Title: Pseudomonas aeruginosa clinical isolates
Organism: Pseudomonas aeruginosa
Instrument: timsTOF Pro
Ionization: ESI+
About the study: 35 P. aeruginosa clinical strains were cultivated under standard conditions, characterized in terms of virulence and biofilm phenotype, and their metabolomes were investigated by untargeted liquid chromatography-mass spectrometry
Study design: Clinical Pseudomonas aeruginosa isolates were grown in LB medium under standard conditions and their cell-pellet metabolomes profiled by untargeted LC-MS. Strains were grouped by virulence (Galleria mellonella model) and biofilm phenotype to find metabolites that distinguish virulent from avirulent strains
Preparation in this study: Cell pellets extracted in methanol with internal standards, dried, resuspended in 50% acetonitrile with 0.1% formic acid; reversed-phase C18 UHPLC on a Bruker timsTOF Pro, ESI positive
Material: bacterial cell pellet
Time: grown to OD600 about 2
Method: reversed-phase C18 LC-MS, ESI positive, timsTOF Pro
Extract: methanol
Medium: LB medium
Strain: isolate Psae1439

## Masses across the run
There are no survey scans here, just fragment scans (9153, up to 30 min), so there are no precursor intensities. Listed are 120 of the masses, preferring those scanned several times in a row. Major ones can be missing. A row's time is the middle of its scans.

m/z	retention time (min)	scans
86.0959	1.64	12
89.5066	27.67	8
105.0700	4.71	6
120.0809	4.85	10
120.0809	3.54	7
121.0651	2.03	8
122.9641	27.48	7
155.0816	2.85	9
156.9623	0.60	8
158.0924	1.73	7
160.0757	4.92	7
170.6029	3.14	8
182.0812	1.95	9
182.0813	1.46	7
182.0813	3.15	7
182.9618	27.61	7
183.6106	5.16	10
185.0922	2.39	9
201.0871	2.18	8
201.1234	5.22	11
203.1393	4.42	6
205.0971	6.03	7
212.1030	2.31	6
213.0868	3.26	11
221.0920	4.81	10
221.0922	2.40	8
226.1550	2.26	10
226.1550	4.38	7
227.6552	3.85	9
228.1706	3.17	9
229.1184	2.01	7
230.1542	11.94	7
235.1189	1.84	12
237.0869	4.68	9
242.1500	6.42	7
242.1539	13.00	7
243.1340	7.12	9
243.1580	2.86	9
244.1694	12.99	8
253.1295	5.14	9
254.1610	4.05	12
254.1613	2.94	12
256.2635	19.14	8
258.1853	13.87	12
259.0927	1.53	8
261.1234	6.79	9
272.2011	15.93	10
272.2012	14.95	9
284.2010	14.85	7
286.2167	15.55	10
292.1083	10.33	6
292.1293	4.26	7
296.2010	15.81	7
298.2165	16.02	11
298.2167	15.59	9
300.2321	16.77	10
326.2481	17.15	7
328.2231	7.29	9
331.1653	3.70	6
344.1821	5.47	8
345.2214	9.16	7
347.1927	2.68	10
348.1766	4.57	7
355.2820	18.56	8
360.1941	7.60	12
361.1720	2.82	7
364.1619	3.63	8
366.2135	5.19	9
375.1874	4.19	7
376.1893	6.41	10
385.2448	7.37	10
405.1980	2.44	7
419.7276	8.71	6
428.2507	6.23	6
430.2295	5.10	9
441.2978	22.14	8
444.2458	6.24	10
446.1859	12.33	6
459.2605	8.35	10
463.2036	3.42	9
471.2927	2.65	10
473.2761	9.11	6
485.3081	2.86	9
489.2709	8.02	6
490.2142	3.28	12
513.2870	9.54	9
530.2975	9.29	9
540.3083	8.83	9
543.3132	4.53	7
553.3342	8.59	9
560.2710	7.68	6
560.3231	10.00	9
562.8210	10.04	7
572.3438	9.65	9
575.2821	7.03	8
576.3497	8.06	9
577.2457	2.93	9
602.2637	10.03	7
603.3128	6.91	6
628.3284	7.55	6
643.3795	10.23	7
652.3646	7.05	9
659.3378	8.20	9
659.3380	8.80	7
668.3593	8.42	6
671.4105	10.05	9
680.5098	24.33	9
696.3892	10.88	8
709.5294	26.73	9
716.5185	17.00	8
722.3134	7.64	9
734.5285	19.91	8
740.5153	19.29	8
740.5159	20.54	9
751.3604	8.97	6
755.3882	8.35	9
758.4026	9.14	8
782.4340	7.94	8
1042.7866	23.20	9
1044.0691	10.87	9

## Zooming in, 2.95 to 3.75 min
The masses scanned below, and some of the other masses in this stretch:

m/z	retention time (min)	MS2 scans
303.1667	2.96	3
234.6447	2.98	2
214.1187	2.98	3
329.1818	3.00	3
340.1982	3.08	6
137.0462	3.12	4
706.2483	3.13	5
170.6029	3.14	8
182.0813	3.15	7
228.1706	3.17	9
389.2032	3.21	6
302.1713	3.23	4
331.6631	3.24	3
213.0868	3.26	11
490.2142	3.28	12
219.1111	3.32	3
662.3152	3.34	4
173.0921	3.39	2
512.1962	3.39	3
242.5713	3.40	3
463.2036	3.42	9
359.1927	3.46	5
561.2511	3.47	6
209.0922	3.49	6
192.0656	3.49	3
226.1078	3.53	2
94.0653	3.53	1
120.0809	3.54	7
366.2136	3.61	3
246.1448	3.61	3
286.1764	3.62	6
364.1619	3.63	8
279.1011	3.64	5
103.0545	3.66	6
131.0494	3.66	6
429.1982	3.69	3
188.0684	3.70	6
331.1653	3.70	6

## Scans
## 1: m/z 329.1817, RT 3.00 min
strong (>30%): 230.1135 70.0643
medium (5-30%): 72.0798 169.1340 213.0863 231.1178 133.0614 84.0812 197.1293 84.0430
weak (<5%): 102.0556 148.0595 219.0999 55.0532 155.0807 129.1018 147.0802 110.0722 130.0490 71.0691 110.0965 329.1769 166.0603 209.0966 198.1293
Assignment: [M+H]+ of C14H24N4O5; a weak lead is Val-Pro-Asn, CC(C)C(N)C(=O)N1CCCC1C(=O)NC(CC(N)=O)C(=O)O or something close to it. Confidence 0.51.
Peak assignments:
  230.1135 = C9H16N3O4+ loss of C5H9NO
  213.0863 = C9H13N2O4+ loss of C5H12N2O
  197.1293 = C10H17N2O2+ loss of C4H8N2O3
  169.1340 = C9H17N2O+ loss of C5H8N2O4
  133.0614 = C4H9N2O3+ loss of C10H16N2O2
  102.0556 = C4H8NO2+
  84.0812 = C5H10N+
  72.0798 = C4H10N+
  70.0643 = C4H8N+

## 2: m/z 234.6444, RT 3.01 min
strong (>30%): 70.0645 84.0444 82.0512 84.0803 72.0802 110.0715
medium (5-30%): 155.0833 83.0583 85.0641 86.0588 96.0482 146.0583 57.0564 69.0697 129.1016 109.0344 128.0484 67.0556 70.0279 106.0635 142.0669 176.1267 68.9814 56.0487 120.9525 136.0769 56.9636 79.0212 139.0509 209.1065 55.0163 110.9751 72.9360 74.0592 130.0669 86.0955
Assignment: No confident match or formula.

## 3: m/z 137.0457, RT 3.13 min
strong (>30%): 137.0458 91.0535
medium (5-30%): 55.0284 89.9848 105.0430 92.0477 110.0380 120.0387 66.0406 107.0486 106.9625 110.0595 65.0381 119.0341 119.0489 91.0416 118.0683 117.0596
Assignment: C5H5N4O+; most likely C5H4N4O as [M+H]+. No structure assigned.

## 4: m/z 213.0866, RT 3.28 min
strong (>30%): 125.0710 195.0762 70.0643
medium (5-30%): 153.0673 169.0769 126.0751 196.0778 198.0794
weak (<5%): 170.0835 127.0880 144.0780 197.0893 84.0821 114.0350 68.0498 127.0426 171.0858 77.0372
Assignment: [M+H]+ of C9H12N2O4; a weak lead is O=C(O)CC1NC(=O)C2CCCN2C1=O or something close to it. This scan alone may not settle the call. Confidence 0.52.
Peak assignments:
  195.0762 = C9H11N2O3+ loss of H2O
  125.0710 = C6H9N2O+ loss of C3H4O3
  70.0643 = C4H8N+ loss of C5H5NO4

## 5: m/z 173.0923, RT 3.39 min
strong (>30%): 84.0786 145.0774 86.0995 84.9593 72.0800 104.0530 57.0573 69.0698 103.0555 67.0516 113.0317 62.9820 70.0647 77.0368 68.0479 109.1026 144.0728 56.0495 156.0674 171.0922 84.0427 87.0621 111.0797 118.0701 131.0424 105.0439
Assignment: Tentative composition C7H13N2O3+.

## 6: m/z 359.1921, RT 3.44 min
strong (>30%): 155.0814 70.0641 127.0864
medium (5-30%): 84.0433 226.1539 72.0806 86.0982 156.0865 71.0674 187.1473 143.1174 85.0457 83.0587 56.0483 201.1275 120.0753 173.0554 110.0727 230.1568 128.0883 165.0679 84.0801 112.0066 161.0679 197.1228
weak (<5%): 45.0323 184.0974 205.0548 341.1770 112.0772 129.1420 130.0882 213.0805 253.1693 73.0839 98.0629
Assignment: Tentative composition C15H27N4O6+. This spectrum alone may not be enough to confirm it. Confidence 0.69.
Peak assignments:
  184.0974 = C9H14NO3+ loss of C6H13N3O3
  173.0554 = C6H9N2O4+ loss of C9H18N2O2
  161.0679 = C4H9N4O3+ loss of C11H18O3
  155.0814 = C7H11N2O2+
  143.1174 = C7H15N2O+
  127.0864 = C6H11N2O+
  84.0801 = C5H10N+
  72.0806 = C4H10N+

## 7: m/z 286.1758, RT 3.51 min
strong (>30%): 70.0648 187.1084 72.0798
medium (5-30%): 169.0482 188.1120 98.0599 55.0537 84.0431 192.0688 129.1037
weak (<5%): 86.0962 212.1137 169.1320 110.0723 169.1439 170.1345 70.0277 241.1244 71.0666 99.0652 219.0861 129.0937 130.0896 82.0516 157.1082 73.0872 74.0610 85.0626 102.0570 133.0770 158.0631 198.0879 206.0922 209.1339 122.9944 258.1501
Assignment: C13H24N3O4+; most likely C13H23N3O4 as [M+H]+. No structure assigned. Confidence 0.93.
Peak assignments:
  187.1084 = C8H15N2O3+ loss of C5H9NO
  169.0482 = C6H7N3O3+•
  98.0599 = C5H8NO+ loss of C8H16N2O3
  86.0962 = C5H12N+
  70.0648 = C4H8N+
  55.0537 = C4H7+

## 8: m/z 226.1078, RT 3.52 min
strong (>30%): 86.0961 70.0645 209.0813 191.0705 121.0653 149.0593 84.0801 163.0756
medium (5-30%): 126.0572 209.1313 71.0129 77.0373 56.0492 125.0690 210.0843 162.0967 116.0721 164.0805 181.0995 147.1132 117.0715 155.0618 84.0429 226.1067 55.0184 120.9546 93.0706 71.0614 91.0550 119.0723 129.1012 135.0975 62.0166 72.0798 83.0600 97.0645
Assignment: Ion formula C11H16NO4+; adduct and structure open. Confidence 0.98.
Peak assignments:
  226.1067 = precursor
  209.0813 = C11H13O4+ loss of NH3
  191.0705 = C11H11O3+ loss of H2O + NH3
  163.0756 = C10H11O2+ loss of CH5NO2
  149.0593 = C9H9O2+ loss of C2H7NO2
  121.0653 = C8H9O+ loss of C3H7NO3
  97.0645 = C6H9O+ loss of C5H7NO3
  93.0706 = C7H9+ loss of C4H7NO4
  91.0550 = C7H7+ loss of C4H9NO4
  71.0129 = C3H3O2+ loss of C8H13NO2
  55.0184 = C3H3O+ loss of C8H13NO3

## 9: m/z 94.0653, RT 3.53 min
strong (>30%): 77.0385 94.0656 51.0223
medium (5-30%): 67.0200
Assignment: Ion formula C6H8N+; adduct and structure open. May be an in-source fragment. Confidence 1.00.
Peak assignments:
  94.0656 = precursor
  77.0385 = C6H5+ loss of NH3
  51.0223 = C4H3+ loss of C2H5N

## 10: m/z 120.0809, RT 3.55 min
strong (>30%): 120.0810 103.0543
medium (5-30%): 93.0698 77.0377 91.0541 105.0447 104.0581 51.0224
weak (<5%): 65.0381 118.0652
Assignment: Ion formula C8H10N+; adduct and structure open. May be an in-source fragment. Confidence 1.00.
Peak assignments:
  120.0810 = precursor
  103.0543 = C8H7+ loss of NH3
  93.0698 = C7H9+ loss of HCN
  91.0541 = C7H7+ loss of CH3N
  77.0377 = C6H5+ loss of C2H5N
  65.0381 = C5H5+ loss of C3H5N
  51.0224 = C4H3+ loss of C4H7N

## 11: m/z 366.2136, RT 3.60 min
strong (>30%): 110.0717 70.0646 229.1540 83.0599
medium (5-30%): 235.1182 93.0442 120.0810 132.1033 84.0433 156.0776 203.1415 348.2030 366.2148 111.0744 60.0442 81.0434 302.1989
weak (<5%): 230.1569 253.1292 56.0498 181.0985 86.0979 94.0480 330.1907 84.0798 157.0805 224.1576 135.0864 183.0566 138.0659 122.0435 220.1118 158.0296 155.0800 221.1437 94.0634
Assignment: C17H28N5O4+; most likely C17H27N5O4 as [M+H]+. No structure assigned. Confidence 0.95.
Chance of each structure for C17H27N5O4 [M+H]+:
  CC(C)CC(NC(=O)C1CCCN1C(=O)C(N)Cc1cnc[nH]1)C(=O)O: 0.28
  CCC(C)C(NC(=O)C1CCCN1C(=O)C(N)Cc1cnc[nH]1)C(=O)O: 0.17
  not listed: 0.55
Peak assignments:
  366.2148 = precursor
  348.2030 = C17H26N5O3+ loss of H2O
  302.1989 = C16H24N5O+ loss of CH2O2 + H2O
  253.1292 = C11H17N4O3+ loss of C6H11NO
  235.1182 = C11H15N4O2+ loss of C6H13NO2
  229.1540 = C11H21N2O3+ loss of C6H7N3O
  156.0776 = C6H10N3O2+
  120.0810 = C8H10N+
  110.0717 = C5H8N3+
  93.0442 = C5H5N2+
  83.0599 = C4H7N2+
  70.0646 = C4H8N+
  60.0442 = C2H6NO+
  56.0498 = C3H6N+

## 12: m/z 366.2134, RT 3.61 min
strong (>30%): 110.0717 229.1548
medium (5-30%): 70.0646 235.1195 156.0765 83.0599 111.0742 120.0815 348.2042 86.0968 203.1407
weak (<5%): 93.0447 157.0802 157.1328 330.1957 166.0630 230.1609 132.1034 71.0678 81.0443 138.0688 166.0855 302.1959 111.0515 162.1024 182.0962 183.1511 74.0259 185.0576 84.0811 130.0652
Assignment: C17H28N5O4+; most likely C17H27N5O4 as [M+H]+. No structure assigned. Confidence 0.95.
Chance of each structure for C17H27N5O4 [M+H]+:
  CC(C)CC(NC(=O)C1CCCN1C(=O)C(N)Cc1cnc[nH]1)C(=O)O: 0.28
  CCC(C)C(NC(=O)C1CCCN1C(=O)C(N)Cc1cnc[nH]1)C(=O)O: 0.17
  not listed: 0.55
Peak assignments:
  348.2042 = C17H26N5O3+ loss of H2O
  235.1195 = C11H15N4O2+ loss of C6H13NO2
  229.1548 = C11H21N2O3+ loss of C6H7N3O
  157.1328 = C8H17N2O+
  156.0765 = C6H10N3O2+
  120.0815 = C8H10N+
  110.0717 = C5H8N3+
  93.0447 = C5H5N2+
  86.0968 = C5H12N+
  83.0599 = C4H7N2+
  70.0646 = C4H8N+

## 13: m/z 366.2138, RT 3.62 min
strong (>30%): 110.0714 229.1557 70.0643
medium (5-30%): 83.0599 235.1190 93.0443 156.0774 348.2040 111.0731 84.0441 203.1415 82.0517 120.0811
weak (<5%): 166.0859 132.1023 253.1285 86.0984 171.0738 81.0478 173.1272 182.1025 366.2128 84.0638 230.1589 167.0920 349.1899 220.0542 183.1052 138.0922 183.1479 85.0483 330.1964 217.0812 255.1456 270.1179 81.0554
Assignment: C17H28N5O4+; most likely C17H27N5O4 as [M+H]+. No structure assigned. Confidence 0.95.
Chance of each structure for C17H27N5O4 [M+H]+:
  CC(C)CC(NC(=O)C1CCCN1C(=O)C(N)Cc1cnc[nH]1)C(=O)O: 0.28
  CCC(C)C(NC(=O)C1CCCN1C(=O)C(N)Cc1cnc[nH]1)C(=O)O: 0.17
  not listed: 0.55
Peak assignments:
  366.2128 = precursor
  348.2040 = C17H26N5O3+ loss of H2O
  253.1285 = C11H17N4O3+ loss of C6H11NO
  235.1190 = C11H15N4O2+ loss of C6H13NO2
  229.1557 = C11H21N2O3+ loss of C6H7N3O
  166.0859 = C9H12NO2+
  156.0774 = C6H10N3O2+
  132.1023 = C6H14NO2+
  120.0811 = C8H10N+
  110.0714 = C5H8N3+
  93.0443 = C5H5N2+
  84.0441 = C4H6NO+
  83.0599 = C4H7N2+
  70.0643 = C4H8N+

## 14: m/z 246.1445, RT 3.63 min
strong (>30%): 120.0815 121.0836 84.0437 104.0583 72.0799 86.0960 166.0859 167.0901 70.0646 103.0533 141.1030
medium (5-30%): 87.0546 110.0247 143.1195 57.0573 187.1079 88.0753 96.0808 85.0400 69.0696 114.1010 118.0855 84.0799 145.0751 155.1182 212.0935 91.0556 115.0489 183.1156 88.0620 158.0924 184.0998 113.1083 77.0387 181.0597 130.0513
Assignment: C10H20N3O4+; most likely C10H19N3O4 as [M+H]+. No structure assigned. Confidence 0.96. Likely class: Carboxylic acids and derivatives.
Peak assignments:
  187.1079 = C8H15N2O3+ loss of C2H5NO
  166.0859 = C9H12NO2+
  158.0924 = C6H12N3O2+ loss of C4H8O2
  155.1182 = C8H15N2O+ loss of C2H5NO3
  141.1030 = C7H13N2O+ loss of C3H7NO3
  120.0815 = C8H10N+
  118.0855 = C5H12NO2+ loss of C5H8N2O2
  113.1083 = C6H13N2+ loss of C4H7NO4
  110.0247 = C5H4NO2+
  103.0533 = C8H7+
  96.0808 = C6H10N+ loss of C4H10N2O4
  88.0753 = C4H10NO+ loss of C6H10N2O3
  87.0546 = C3H7N2O+ loss of C7H13NO3
  86.0960 = C5H12N+ loss of C5H8N2O4
  85.0400 = C3H5N2O+ loss of C7H15NO3
  84.0799 = C5H10N+ loss of C5H10N2O4
  84.0437 = C4H6NO+ loss of C6H14N2O3
  77.0387 = C6H5+
  72.0799 = C4H10N+ loss of C6H10N2O4
  70.0646 = C4H8N+ loss of C6H12N2O4
  69.0696 = C5H9+ loss of C5H11N3O4

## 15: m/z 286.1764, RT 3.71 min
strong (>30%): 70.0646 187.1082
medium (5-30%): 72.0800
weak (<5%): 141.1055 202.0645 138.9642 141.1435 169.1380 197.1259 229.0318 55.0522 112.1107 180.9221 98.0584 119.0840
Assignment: C13H24N3O4+; most likely C13H23N3O4 as [M+H]+. No structure assigned. This scan alone may not settle the call. Confidence 0.91.
Chance of each structure for C13H23N3O4 [M+H]+:
  Val-Pro-Ala, CC(NC(=O)C1CCCN1C(=O)C(N)C(C)C)C(=O)O: 0.27
  COC(=O)CNC(=O)C1CCCN1C(=O)C(N)C(C)C (in silico): 0.04
  not listed: 0.69
Peak assignments:
  187.1082 = C8H15N2O3+ loss of C5H9NO
  72.0800 = C4H10N+
  70.0646 = C4H8N+

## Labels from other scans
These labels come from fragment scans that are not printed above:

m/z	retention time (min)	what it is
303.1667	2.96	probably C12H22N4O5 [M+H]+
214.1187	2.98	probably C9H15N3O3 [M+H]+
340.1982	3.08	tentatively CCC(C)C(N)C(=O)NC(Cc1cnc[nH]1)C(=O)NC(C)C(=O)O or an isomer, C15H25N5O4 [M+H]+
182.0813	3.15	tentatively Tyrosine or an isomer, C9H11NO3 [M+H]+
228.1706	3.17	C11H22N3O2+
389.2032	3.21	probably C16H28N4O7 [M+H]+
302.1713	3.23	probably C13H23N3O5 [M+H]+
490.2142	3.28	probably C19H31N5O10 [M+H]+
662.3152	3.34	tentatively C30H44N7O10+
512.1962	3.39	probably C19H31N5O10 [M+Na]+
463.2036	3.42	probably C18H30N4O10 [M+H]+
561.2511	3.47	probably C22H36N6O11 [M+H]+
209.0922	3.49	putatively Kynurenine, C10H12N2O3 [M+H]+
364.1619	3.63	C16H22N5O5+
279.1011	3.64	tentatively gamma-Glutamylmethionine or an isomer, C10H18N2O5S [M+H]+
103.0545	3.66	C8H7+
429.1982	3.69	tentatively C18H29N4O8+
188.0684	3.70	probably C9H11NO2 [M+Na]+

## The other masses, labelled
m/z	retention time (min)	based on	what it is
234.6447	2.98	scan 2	unknown
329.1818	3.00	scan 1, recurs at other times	tentatively Val-Pro-Asn or an isomer, C14H24N4O5 [M+H]+ (perhaps background, or a peak's tail)
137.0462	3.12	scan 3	probably C5H4N4O [M+H]+
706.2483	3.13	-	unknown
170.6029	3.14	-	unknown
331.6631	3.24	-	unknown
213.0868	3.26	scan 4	tentatively O=C(O)CC1NC(=O)C2CCCN2C1=O or an isomer, C9H12N2O4 [M+H]+
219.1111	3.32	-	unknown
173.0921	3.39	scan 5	tentatively C7H13N2O3+
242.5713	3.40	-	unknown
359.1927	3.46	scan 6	tentatively C15H27N4O6+
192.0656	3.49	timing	probably [M+H-NH3]+ of the molecule that gives 209.0922 (putatively Kynurenine)
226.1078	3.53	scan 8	C11H16NO4+
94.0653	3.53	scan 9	C6H8N+
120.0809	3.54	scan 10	C8H10N+
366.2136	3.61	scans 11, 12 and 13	probably C17H27N5O4 [M+H]+
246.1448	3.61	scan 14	probably C10H19N3O4 [M+H]+
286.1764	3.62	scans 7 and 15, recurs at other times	probably C13H23N3O4 [M+H]+ (perhaps background, or a peak's tail)
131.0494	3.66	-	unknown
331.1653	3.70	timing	probably [2M+H]+ of the molecule that gives 188.0684 (C9H11NO2)

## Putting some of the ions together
- At 3.49 min, 2 masses probably come from one molecule, putatively Kynurenine (C10H12N2O3): 209.0922 [M+H]+ and 192.0656 [M+H-NH3]+.
- At 3.70 min, 2 masses probably come from one molecule, C9H11NO2: 188.0684 [M+Na]+ and 331.1653 [2M+H]+.